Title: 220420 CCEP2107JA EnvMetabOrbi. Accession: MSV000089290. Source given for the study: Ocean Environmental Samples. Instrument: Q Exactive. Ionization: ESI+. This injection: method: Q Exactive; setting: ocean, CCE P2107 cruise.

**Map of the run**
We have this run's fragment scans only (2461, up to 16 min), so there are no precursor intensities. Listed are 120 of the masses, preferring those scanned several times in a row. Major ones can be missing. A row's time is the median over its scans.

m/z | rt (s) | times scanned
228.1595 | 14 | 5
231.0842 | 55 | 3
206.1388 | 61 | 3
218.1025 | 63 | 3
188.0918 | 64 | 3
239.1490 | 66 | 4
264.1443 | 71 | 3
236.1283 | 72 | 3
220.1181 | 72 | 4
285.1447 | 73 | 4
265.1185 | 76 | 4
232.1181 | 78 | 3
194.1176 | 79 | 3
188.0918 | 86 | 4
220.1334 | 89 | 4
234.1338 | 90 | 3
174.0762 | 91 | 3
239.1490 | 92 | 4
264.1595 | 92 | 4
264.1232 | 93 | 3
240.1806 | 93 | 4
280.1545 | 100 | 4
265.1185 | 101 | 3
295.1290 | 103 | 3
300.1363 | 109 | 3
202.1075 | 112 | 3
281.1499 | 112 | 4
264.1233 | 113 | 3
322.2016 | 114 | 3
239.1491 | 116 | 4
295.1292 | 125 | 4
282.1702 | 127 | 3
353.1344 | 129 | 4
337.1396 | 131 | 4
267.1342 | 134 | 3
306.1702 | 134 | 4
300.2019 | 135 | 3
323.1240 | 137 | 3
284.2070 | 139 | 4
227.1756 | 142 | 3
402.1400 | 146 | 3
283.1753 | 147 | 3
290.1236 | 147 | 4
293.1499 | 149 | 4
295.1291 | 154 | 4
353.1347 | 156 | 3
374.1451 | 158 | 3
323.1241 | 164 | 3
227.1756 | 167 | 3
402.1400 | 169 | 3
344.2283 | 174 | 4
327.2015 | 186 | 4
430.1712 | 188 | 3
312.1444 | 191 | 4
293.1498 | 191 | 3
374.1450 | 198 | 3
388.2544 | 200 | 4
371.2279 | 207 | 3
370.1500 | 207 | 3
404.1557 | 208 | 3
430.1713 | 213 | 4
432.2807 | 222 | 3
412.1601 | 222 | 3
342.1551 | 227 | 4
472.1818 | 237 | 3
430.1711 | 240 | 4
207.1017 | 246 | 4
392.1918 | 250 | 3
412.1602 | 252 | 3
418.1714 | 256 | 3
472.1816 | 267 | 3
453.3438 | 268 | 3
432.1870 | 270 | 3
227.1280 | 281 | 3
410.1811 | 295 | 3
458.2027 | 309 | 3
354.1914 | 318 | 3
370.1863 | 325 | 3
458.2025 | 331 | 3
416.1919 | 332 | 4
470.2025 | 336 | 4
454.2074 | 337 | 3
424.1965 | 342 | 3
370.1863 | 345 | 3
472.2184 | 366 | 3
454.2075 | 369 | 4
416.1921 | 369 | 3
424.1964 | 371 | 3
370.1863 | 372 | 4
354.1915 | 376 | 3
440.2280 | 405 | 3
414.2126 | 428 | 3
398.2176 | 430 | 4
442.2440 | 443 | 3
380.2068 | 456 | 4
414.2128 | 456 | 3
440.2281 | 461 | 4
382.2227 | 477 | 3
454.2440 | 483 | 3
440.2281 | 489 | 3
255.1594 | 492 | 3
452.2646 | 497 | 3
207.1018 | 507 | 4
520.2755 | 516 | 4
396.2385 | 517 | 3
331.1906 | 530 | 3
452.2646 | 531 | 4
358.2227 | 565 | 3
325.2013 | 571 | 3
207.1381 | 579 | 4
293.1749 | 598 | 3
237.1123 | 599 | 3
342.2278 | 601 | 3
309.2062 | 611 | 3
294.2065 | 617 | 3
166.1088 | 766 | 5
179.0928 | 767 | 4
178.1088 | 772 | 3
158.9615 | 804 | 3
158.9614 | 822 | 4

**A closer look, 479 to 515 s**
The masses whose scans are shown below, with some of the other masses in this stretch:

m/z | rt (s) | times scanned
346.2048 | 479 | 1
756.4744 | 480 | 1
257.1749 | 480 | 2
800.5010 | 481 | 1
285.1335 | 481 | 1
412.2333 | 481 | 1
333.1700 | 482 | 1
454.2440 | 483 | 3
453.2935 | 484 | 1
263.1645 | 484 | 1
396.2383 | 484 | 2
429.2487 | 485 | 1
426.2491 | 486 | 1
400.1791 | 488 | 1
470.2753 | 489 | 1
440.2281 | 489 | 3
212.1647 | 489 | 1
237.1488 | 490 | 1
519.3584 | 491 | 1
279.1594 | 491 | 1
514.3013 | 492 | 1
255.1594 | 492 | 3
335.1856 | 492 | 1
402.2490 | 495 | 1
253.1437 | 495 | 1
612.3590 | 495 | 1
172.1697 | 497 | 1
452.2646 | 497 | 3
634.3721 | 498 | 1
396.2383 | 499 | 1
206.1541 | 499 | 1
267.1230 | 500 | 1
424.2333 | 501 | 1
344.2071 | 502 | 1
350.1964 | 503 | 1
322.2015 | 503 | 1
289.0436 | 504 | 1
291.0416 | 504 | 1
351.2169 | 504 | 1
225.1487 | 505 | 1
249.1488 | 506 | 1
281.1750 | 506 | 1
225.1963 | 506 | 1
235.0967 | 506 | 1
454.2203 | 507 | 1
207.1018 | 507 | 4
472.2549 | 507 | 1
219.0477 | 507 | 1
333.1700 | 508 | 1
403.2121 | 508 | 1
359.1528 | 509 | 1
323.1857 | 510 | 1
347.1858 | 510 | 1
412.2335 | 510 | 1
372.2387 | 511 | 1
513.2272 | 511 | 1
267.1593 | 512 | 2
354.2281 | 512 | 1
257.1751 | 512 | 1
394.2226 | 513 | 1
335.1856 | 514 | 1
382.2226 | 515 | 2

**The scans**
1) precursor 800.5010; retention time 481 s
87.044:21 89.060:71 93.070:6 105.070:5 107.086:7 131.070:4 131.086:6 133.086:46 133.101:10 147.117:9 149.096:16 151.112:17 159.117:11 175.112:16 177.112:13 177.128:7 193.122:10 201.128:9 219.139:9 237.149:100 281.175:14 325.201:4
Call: By mass alone: 159.117 C12H15+, 151.112 C10H15O+, 149.096 C10H13O+, 147.117 C11H15+, 133.101 C10H13+, 133.086 C6H13O3+, 131.086 C10H11+, 107.086 C8H11+, 105.070 C8H9+, 93.070 C7H9+, 89.060 C4H9O2+, 87.044 C4H7O2+. Commonly read as 133.086 (polyethylene glycol unit), 89.060 (polyethylene glycol unit), though other structures fit. No confident formula. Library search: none.

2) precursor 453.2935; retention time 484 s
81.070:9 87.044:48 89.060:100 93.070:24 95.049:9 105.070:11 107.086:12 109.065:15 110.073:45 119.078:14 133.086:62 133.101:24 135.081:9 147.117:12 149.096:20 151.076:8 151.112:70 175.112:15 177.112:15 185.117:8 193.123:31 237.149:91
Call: By mass alone: 151.112 C10H15O+, 149.096 C10H13O+, 147.117 C11H15+, 133.101 C10H13+, 133.086 C6H13O3+, 109.065 C7H9O+, 107.086 C8H11+, 105.070 C8H9+, 95.049 C6H7O+, 93.070 C7H9+, 89.060 C4H9O2+, 87.044 C4H7O2+, 81.070 C6H9+. Commonly read as 133.086 (polyethylene glycol unit), 89.060 (polyethylene glycol unit), though other structures fit. No confident formula. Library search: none.

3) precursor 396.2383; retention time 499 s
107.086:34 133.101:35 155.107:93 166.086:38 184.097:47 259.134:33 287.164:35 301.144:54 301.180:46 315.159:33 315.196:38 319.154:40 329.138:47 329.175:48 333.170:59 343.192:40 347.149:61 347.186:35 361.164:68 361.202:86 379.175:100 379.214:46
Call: Ion formula C21H34NO6+; adduct and structure open. Confidence 1.00.
Peak assignments:
  107.086 C8H11+
  133.101 C10H13+
  155.107 C9H15O2+
  166.086 C9H12NO2+
  184.097 C9H14NO3+
  287.164 C18H23O3+
  301.144 C18H21O4+
  301.180 C19H25O3+
  315.159 C19H23O4+
  315.196 C20H27O3+
  319.154 C18H23O5+
  329.175 C20H25O4+
  333.170 C19H25O5+
  343.192 C21H27O4+ loss of 2 H2O + NH3
  347.186 C20H27O5+
  361.202 C21H29O5+ loss of H2O + NH3

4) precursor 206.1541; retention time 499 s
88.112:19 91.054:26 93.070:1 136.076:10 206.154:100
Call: C13H20NO+; most likely C13H19NO as [M+H]+. No structure assigned. Confidence 1.00.
Peak assignments:
  88.112 C5H14N+ loss of C8H6O
  91.054 C7H7+ loss of C6H13NO
  93.070 C7H9+ loss of C6H11NO
  136.076 C8H10NO+ loss of C5H10
  206.154 C13H20NO+ precursor
Possible structures for C13H19NO [M+H]+ (probability):
  9% N-pentyl-2-phenylacetamide, CCCCCNC(=O)Cc1ccccc1
  7% N-(2-methylbutyl)-2-phenylacetamide, CCC(C)CNC(=O)Cc1ccccc1
  84% not listed

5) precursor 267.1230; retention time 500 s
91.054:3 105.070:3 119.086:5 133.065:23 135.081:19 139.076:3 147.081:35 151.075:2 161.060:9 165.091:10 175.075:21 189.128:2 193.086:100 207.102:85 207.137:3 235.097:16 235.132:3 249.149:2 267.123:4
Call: Ion formula C14H19O5+; adduct and structure open. Confidence 1.00.
Peak assignments:
  119.086 C9H11+ loss of C5H8O5
  133.065 C9H9O+ loss of C5H10O4
  135.081 C9H11O+ loss of C5H8O4
  147.081 C10H11O+ loss of C4H8O4
  161.060 C10H9O2+ loss of C4H10O3
  165.091 C10H13O2+ loss of C4H6O3
  175.075 C11H11O2+ loss of C3H8O3
  193.086 C11H13O3+ loss of C3H6O2
  207.102 C12H15O3+ loss of C2H4O2
  235.097 C13H15O4+ loss of CH4O
  267.123 C14H19O5+ precursor

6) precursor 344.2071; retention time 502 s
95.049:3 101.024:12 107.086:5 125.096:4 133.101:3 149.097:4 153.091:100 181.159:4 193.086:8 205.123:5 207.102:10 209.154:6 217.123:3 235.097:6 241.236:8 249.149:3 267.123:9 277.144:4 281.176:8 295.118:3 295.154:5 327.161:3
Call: C17H30NO6+; most likely C17H26O6 as [M+NH4]+. No structure assigned. Confidence 0.95.
Peak assignments:
  101.024 C4H5O3+
  107.086 C8H11+
  125.096 C8H13O+
  153.091 C9H13O2+ loss of C8H17NO4
  181.159 C12H21O+ loss of C5H9NO5
  209.154 C13H21O2+ loss of C4H9NO4
  267.123 C14H19O5+
  277.144 C16H21O4+
  281.176 C16H25O4+ loss of CH5NO2
  295.154 C16H23O5+

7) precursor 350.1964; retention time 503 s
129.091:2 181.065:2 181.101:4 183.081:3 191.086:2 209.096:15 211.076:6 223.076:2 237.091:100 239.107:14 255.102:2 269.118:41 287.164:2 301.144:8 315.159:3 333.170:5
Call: C19H28NO5+; most likely C19H24O5 as [M+NH4]+. No structure assigned. Confidence 0.83.
Peak assignments:
  181.101 C14H13+
  237.091 C16H13O2+
  239.107 C16H15O2+
  269.118 C17H17O3+
  301.144 C18H21O4+
  333.170 C19H25O5+ loss of NH3

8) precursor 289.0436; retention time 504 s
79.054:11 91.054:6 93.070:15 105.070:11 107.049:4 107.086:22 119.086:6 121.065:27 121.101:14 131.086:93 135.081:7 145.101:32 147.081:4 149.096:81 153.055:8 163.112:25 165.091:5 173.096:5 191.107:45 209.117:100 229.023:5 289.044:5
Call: C12H18BrO3+; most likely C12H17BrO3 as [M+H]+. No structure assigned. Confidence 0.97.
Peak assignments:
  79.054 C6H7+
  91.054 C7H7+ loss of C5H11BrO3
  93.070 C7H9+ loss of C5H9BrO3
  105.070 C8H9+ loss of C4H9BrO3
  107.049 C7H7O+ loss of C5H11BrO2
  107.086 C8H11+ loss of C4H7BrO3
  119.086 C9H11+ loss of C3H7BrO3
  121.065 C8H9O+ loss of C4H9BrO2
  121.101 C9H13+ loss of C3H5BrO3
  131.086 C10H11+
  135.081 C9H11O+ loss of C3H7BrO2
  145.101 C11H13+
  147.081 C10H11O+
  149.096 C10H13O+ loss of C2H5BrO2
  153.055 C8H9O3+ loss of C4H9Br
  163.112 C11H15O+ loss of CH3BrO2
  165.091 C10H13O2+ loss of C2H5BrO
  173.096 C12H13O+
  191.107 C12H15O2+
  209.117 C12H17O3+ loss of HBr
  229.023 C10H14BrO+ loss of C2H4O2
  289.044 C12H18BrO3+ precursor

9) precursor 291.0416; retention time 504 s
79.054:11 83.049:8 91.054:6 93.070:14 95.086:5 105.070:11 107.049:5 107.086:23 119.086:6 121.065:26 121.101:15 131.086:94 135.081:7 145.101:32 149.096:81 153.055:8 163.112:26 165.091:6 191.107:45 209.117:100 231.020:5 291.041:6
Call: Tentative composition C12H18BrO3+. The selected precursor is its M+2 isotope peak. Confidence 0.69.

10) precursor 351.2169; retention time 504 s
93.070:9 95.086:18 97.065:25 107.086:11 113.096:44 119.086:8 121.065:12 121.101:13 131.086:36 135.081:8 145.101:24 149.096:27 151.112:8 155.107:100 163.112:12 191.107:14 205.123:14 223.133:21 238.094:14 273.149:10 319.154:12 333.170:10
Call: Ion formula C20H31O5+; adduct and structure open. This scan alone may not settle the call. Confidence 0.97.
Peak assignments:
  93.070 C7H9+
  95.086 C7H11+
  97.065 C6H9O+
  107.086 C8H11+
  113.096 C7H13O+
  119.086 C9H11+
  121.065 C8H9O+
  121.101 C9H13+
  131.086 C10H11+
  135.081 C9H11O+
  145.101 C11H13+
  149.096 C10H13O+
  151.112 C10H15O+
  155.107 C9H15O2+ loss of C11H16O3
  163.112 C11H15O+ loss of C9H16O4
  191.107 C12H15O2+ loss of C8H16O3
  205.123 C13H17O2+ loss of C7H14O3
  223.133 C13H19O3+ loss of C7H12O2
  273.149 C17H21O3+

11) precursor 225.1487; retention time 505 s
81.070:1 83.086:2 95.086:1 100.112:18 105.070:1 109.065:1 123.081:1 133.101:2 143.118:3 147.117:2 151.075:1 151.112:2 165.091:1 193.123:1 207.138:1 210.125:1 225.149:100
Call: C13H21O3+; most likely C13H20O3 as [M+H]+. No structure assigned.

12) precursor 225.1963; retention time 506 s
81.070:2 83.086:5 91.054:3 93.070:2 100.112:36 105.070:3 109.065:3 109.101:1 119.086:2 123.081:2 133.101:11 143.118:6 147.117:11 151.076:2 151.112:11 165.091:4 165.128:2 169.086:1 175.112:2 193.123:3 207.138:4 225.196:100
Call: [M+H]+ of C13H24N2O; a weak lead is Dicyclohexylurea, O=C(NC1CCCCC1)NC1CCCCC1 or something close to it. Confidence 0.56.
Peak assignments:
  81.070 C6H9+ loss of C7H16N2O
  83.086 C6H11+ loss of C7H14N2O
  91.054 C7H7+
  93.070 C7H9+ loss of C6H16N2O
  100.112 C6H14N+ loss of C7H11NO
  105.070 C8H9+
  109.065 C7H9O+ loss of C6H16N2
  119.086 C9H11+
  123.081 C8H11O+ loss of C5H14N2
  133.101 C10H13+
  143.118 C7H15N2O+ loss of C6H10
  147.117 C11H15+
  151.112 C10H15O+ loss of C3H10N2
  165.128 C11H17O+ loss of C2H8N2
  225.196 C13H25N2O+ precursor
Possible structures for C13H24N2O [M+H]+ (probability):
  13% Dicyclohexylurea, O=C(NC1CCCCC1)NC1CCCCC1
  87% not listed

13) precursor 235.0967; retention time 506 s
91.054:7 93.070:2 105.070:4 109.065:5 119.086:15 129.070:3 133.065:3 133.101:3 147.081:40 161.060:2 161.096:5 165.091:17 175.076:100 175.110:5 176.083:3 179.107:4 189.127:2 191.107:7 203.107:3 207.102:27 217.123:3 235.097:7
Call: Ion formula C13H15O4+; adduct and structure open. Confidence 1.00.
Peak assignments:
  91.054 C7H7+ loss of C6H8O4
  109.065 C7H9O+ loss of C6H6O3
  119.086 C9H11+ loss of C4H4O4
  147.081 C10H11O+ loss of C3H4O3
  161.096 C11H13O+ loss of C2H2O3
  165.091 C10H13O2+ loss of C3H2O2
  175.076 C11H11O2+ loss of C2H4O2
  179.107 C11H15O2+ loss of C2O2
  191.107 C12H15O2+ loss of CO2
  207.102 C12H15O3+ loss of CO
  235.097 C13H15O4+ precursor

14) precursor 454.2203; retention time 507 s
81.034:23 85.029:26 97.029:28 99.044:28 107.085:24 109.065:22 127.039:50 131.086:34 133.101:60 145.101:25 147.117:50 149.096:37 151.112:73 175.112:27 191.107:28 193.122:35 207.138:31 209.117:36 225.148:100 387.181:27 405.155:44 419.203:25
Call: By mass alone: 151.112 C10H15O+, 149.096 C10H13O+, 147.117 C11H15+, 145.101 C11H13+, 133.101 C10H13+, 131.086 C10H11+, 127.039 C6H7O3+, 109.065 C7H9O+, 107.085 C8H11+, 99.044 C5H7O2+, 97.029 C5H5O2+, 85.029 C4H5O2+, 81.034 C5H5O+. Candidate ion formulas, none certain: C19H37NO9P+ 0.24. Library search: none.

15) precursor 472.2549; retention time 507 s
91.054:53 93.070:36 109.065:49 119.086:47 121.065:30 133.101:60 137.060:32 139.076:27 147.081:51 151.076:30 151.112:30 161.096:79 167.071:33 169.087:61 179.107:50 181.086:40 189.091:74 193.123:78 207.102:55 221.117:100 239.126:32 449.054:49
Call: Tentative composition C23H38NO9+. Another ion of the same compound would help confirm this. Confidence 0.62.
Peak assignments:
  91.054 C7H7+
  93.070 C7H9+
  109.065 C7H9O+
  119.086 C9H11+
  121.065 C8H9O+
  133.101 C10H13+
  137.060 C8H9O2+
  139.076 C8H11O2+
  147.081 C10H11O+
  151.076 C9H11O2+
  151.112 C10H15O+
  161.096 C11H13O+
  167.071 C9H11O3+
  169.087 C9H13O3+
  179.107 C11H15O2+
  181.086 C10H13O3+
  189.091 C12H13O2+
  193.123 C12H17O2+
  207.102 C12H15O3+
  221.117 C13H17O3+

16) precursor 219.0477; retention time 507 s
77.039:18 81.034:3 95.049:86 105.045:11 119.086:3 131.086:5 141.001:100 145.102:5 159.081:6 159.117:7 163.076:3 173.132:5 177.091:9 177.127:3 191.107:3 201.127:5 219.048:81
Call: [M+H]+ of C12H10O2S: Diphenylsulfone, O=S(=O)(c1ccccc1)c1ccccc1. Confidence 0.91.
Peak assignments:
  77.039 C6H5+ phenyl
  95.049 C6H7O+ loss of C6H4OS
  131.086 C10H11+ loss of C2O2S
  141.001 C6H5O2S+ (piece *S(=O)(=O)c1ccccc1)
  159.081 C11H11O+ loss of COS
  219.048 C12H11O2S+ precursor
Possible structures for C12H10O2S [M+H]+ (probability):
  91% Diphenylsulfone, O=S(=O)(c1ccccc1)c1ccccc1
  9% not listed

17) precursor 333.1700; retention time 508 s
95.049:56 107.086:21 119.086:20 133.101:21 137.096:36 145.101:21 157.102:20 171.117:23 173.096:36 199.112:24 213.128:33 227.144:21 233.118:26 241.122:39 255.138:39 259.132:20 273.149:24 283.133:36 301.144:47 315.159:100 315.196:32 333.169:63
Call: Ion formula C19H25O5+; adduct and structure open. Confidence 0.99.
Peak assignments:
  95.049 C6H7O+
  107.086 C8H11+
  119.086 C9H11+
  133.101 C10H13+
  137.096 C9H13O+ loss of C10H12O4
  145.101 C11H13+ loss of C8H12O5
  157.102 C12H13+ loss of C7H12O5
  171.117 C13H15+ loss of C6H10O5
  173.096 C12H13O+ loss of C7H12O4
  199.112 C14H15O+ loss of C5H10O4
  213.128 C15H17O+ loss of C4H8O4
  227.144 C16H19O+ loss of C3H6O4
  233.118 C14H17O3+ loss of C5H8O2
  241.122 C16H17O2+ loss of C3H8O3
  255.138 C17H19O2+ loss of C2H6O3
  273.149 C17H21O3+ loss of C2H4O2
  283.133 C18H19O3+
  301.144 C18H21O4+ loss of CH4O
  315.159 C19H23O4+ loss of H2O
  333.169 C19H25O5+ precursor

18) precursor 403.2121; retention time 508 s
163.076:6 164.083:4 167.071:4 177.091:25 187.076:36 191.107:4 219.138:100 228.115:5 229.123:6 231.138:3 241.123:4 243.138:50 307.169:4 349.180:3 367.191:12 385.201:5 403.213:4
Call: Ion formula C23H31O6+; adduct and structure open. Confidence 1.00.
Peak assignments:
  163.076 C10H11O2+
  177.091 C11H13O2+
  187.076 C12H11O2+
  219.138 C14H19O2+ loss of C9H12O4
  229.123 C15H17O2+ loss of C8H14O4
  243.138 C16H19O2+ loss of C7H12O4
  307.169 C21H23O2+
  367.191 C23H27O4+ loss of 2 H2O
  385.201 C23H29O5+ loss of H2O
  403.213 C23H31O6+ precursor

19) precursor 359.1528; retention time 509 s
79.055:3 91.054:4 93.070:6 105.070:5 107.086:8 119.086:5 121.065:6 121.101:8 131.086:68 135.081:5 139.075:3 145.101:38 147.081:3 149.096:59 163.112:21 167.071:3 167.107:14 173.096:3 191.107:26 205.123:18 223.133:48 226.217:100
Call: C17H27O6S+; most likely C17H26O6S as [M+H]+. No structure assigned. Confidence 0.75.
Peak assignments:
  91.054 C7H7+
  93.070 C7H9+
  105.070 C8H9+
  107.086 C8H11+
  119.086 C9H11+
  121.065 C8H9O+
  121.101 C9H13+
  131.086 C10H11+
  135.081 C9H11O+
  145.101 C11H13+
  149.096 C10H13O+
  163.112 C11H15O+ loss of C6H12O5S
  167.107 C10H15O2+ loss of C7H12O4S
  191.107 C12H15O2+ loss of C5H12O4S
  205.123 C13H17O2+ loss of C4H10O4S
  223.133 C13H19O3+ loss of C4H8O3S

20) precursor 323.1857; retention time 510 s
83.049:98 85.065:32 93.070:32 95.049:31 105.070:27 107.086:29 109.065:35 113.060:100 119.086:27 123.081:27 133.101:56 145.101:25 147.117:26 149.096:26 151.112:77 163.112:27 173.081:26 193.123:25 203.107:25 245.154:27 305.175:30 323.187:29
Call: Ion formula C18H27O5+; adduct and structure open. Confidence 1.00.
Peak assignments:
  83.049 C5H7O+
  85.065 C5H9O+
  93.070 C7H9+
  95.049 C6H7O+
  105.070 C8H9+
  107.086 C8H11+
  109.065 C7H9O+
  113.060 C6H9O2+
  119.086 C9H11+
  123.081 C8H11O+
  133.101 C10H13+ loss of C8H14O5
  145.101 C11H13+ loss of C7H14O5
  147.117 C11H15+ loss of C7H12O5
  149.096 C10H13O+ loss of C8H14O4
  151.112 C10H15O+ loss of C8H12O4
  163.112 C11H15O+ loss of C7H12O4
  173.081 C8H13O4+ loss of C10H14O
  193.123 C12H17O2+ loss of C6H10O3
  203.107 C13H15O2+ loss of C5H12O3
  245.154 C16H21O2+ loss of C2H6O3
  305.175 C18H25O4+ loss of H2O
  323.187 C18H27O5+ precursor

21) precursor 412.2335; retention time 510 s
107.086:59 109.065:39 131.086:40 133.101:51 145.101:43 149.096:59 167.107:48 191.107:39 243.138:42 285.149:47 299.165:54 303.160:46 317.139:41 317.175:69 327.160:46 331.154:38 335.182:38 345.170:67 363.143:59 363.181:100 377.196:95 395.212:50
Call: C21H34NO7+; most likely C21H30O7 as [M+NH4]+. No structure assigned. Confidence 0.95.
Peak assignments:
  107.086 C8H11+
  109.065 C7H9O+
  131.086 C10H11+
  133.101 C10H13+
  145.101 C11H13+
  149.096 C10H13O+
  167.107 C10H15O2+
  191.107 C12H15O2+
  285.149 C18H21O3+
  299.165 C19H23O3+
  303.160 C18H23O4+
  317.139 C18H21O5+
  317.175 C19H25O4+
  327.160 C20H23O4+
  331.154 C19H23O5+
  345.170 C20H25O5+
  363.181 C20H27O6+
  377.196 C21H29O6+ loss of H2O + NH3

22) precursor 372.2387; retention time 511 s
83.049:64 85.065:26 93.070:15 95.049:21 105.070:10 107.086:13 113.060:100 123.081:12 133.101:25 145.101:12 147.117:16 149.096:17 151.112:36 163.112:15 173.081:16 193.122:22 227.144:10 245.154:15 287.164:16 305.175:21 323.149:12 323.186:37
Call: C19H34NO6+; most likely C19H30O6 as [M+NH4]+. No structure assigned. Confidence 0.99.
Peak assignments:
  83.049 C5H7O+
  85.065 C5H9O+
  93.070 C7H9+
  95.049 C6H7O+
  105.070 C8H9+
  107.086 C8H11+
  113.060 C6H9O2+
  123.081 C8H11O+
  133.101 C10H13+
  145.101 C11H13+
  147.117 C11H15+
  149.096 C10H13O+
  151.112 C10H15O+
  163.112 C11H15O+
  173.081 C8H13O4+ loss of C11H21NO2
  193.122 C12H17O2+ loss of C7H17NO4
  227.144 C16H19O+
  245.154 C16H21O2+
  287.164 C18H23O3+
  305.175 C18H25O4+
  323.186 C18H27O5+

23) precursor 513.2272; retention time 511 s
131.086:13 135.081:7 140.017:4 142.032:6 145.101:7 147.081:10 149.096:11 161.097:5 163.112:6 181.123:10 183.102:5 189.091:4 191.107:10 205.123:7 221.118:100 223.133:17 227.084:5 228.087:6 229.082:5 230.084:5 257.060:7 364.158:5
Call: By mass alone: 163.112 C11H15O+, 149.096 C10H13O+, 145.101 C11H13+, 135.081 C9H11O+, 131.086 C10H11+. Candidate ion formulas, none certain: C24H37N2O8S+ 0.13. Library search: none.

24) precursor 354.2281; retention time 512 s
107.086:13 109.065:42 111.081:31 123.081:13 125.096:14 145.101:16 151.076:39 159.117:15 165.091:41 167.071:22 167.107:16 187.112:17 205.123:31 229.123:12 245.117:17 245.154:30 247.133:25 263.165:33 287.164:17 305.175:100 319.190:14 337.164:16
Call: C19H32NO5+; most likely C19H28O5 as [M+NH4]+. No structure assigned. Confidence 0.99.
Peak assignments:
  107.086 C8H11+
  109.065 C7H9O+
  111.081 C7H11O+
  123.081 C8H11O+
  125.096 C8H13O+
  145.101 C11H13+
  151.076 C9H11O2+
  159.117 C12H15+ loss of C7H17NO5
  165.091 C10H13O2+ loss of C9H19NO3
  167.071 C9H11O3+ loss of C10H21NO2
  167.107 C10H15O2+ loss of C9H17NO3
  187.112 C13H15O+
  205.123 C13H17O2+ loss of C6H15NO3
  245.154 C16H21O2+
  263.165 C16H23O3+ loss of C3H9NO2
  287.164 C18H23O3+
  305.175 C18H25O4+
  319.190 C19H27O4+ loss of H2O + NH3

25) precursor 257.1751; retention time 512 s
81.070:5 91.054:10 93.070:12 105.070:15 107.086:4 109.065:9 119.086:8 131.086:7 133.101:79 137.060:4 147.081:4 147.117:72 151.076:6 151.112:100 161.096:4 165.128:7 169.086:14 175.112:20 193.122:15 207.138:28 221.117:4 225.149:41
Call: C14H25O4+; most likely C14H24O4 as [M+H]+. No structure assigned. Confidence 1.00. Likely class: Fatty Acyls.
Peak assignments:
  81.070 C6H9+ loss of C8H16O4
  91.054 C7H7+
  93.070 C7H9+ loss of C7H16O4
  105.070 C8H9+
  109.065 C7H9O+ loss of C7H16O3
  119.086 C9H11+
  131.086 C10H11+
  133.101 C10H13+
  147.117 C11H15+
  151.112 C10H15O+ loss of C4H10O3
  165.128 C11H17O+ loss of C3H8O3
  169.086 C9H13O3+ loss of C5H12O
  175.112 C12H15O+
  193.122 C12H17O2+
  207.138 C13H19O2+
  225.149 C13H21O3+ loss of CH4O

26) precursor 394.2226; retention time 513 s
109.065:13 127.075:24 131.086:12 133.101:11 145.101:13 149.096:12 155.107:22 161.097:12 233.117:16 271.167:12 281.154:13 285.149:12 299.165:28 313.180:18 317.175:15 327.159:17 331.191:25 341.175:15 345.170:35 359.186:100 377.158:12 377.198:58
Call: C21H32NO6+; most likely C21H28O6 as [M+NH4]+. No structure assigned. Confidence 0.93.
Peak assignments:
  109.065 C7H9O+
  127.075 C7H11O2+
  131.086 C10H11+
  133.101 C10H13+
  145.101 C11H13+
  149.096 C10H13O+
  155.107 C9H15O2+
  161.097 C11H13O+
  233.117 C14H17O3+ loss of C7H15NO3
  281.154 C19H21O2+
  285.149 C18H21O3+
  299.165 C19H23O3+
  313.180 C20H25O3+
  317.175 C19H25O4+ loss of C2H7NO2
  327.159 C20H23O4+
  331.191 C20H27O4+ loss of CH5NO2
  341.175 C21H25O4+ loss of 2 H2O + NH3
  345.170 C20H25O5+
  359.186 C21H27O5+ loss of H2O + NH3

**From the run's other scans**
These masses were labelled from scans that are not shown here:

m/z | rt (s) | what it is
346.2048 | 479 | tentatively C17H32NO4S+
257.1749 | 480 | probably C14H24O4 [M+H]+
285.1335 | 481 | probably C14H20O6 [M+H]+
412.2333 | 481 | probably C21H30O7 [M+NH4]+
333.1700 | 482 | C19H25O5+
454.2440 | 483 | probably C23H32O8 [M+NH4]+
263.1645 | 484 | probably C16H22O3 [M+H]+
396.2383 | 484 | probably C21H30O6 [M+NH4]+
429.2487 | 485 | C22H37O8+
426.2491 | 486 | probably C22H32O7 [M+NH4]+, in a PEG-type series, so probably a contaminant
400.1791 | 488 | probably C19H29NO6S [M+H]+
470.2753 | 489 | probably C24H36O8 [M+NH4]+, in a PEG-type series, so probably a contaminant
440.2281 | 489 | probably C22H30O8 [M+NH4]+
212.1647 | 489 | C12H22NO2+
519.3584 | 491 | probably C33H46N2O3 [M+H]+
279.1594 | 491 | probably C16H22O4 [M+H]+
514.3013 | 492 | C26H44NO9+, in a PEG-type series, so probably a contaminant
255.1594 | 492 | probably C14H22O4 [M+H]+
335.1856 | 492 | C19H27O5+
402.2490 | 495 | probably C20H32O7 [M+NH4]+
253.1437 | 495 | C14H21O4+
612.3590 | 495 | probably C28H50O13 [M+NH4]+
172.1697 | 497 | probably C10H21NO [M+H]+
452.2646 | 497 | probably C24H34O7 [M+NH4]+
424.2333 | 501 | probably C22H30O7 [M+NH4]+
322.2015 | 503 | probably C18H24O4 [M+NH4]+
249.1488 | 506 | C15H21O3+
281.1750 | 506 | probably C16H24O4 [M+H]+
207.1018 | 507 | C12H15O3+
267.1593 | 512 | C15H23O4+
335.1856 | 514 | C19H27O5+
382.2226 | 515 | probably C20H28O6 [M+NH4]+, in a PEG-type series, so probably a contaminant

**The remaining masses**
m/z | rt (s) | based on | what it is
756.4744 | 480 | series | probably an ethoxylated polymer, in a series with steps of C2H4O
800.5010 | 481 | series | probably an ethoxylated polymer, in a series with steps of C2H4O
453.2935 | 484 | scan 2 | unlabelled
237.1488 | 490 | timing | probably [M+H-H2O]+ of the molecule that gives 255.1594 (C14H22O4)
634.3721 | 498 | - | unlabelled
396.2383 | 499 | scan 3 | C21H34NO6+
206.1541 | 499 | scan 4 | probably C13H19NO [M+H]+
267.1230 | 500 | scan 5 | C14H19O5+
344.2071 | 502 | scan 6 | probably C17H26O6 [M+NH4]+
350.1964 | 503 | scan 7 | probably C19H24O5 [M+NH4]+
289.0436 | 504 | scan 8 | probably C12H17BrO3 [M+H]+
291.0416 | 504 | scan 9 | perhaps an isotope peak of C12H18BrO3+
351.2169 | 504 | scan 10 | probably C20H31O5+
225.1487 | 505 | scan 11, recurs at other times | probably C13H20O3 [M+H]+ (perhaps background, or a peak's tail)
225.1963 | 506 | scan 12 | tentatively Dicyclohexylurea or an isomer, C13H24N2O [M+H]+, usually a lab contaminant
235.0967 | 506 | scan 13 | C13H15O4+
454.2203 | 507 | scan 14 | unlabelled
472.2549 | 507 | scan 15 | tentatively C23H38NO9+
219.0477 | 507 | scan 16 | Diphenylsulfone, C12H10O2S [M+H]+, usually a lab contaminant
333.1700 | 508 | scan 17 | C19H25O5+
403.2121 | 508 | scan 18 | C23H31O6+
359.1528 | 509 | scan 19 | probably C17H26O6S [M+H]+
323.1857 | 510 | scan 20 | C18H27O5+
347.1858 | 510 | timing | probably [M+H-H2O]+ of the molecule that gives 382.2226 (C20H28O6), in a PEG-type series, so probably a contaminant
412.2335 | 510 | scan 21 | probably C21H30O7 [M+NH4]+
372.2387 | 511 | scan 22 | probably C19H30O6 [M+NH4]+
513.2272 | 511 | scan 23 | unlabelled
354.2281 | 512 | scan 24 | probably C19H28O5 [M+NH4]+
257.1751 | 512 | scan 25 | probably C14H24O4 [M+H]+
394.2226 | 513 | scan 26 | probably C21H28O6 [M+NH4]+

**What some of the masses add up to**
- At 492 s, 2 masses probably come from one molecule, C14H22O4: 255.1594 [M+H]+ and 237.1488 [M+H-H2O]+.
- At 515 s, 2 masses probably come from one molecule, C20H28O6, in a PEG-type series, so probably a contaminant: 382.2226 [M+NH4]+ and 347.1858 [M+H-H2O]+.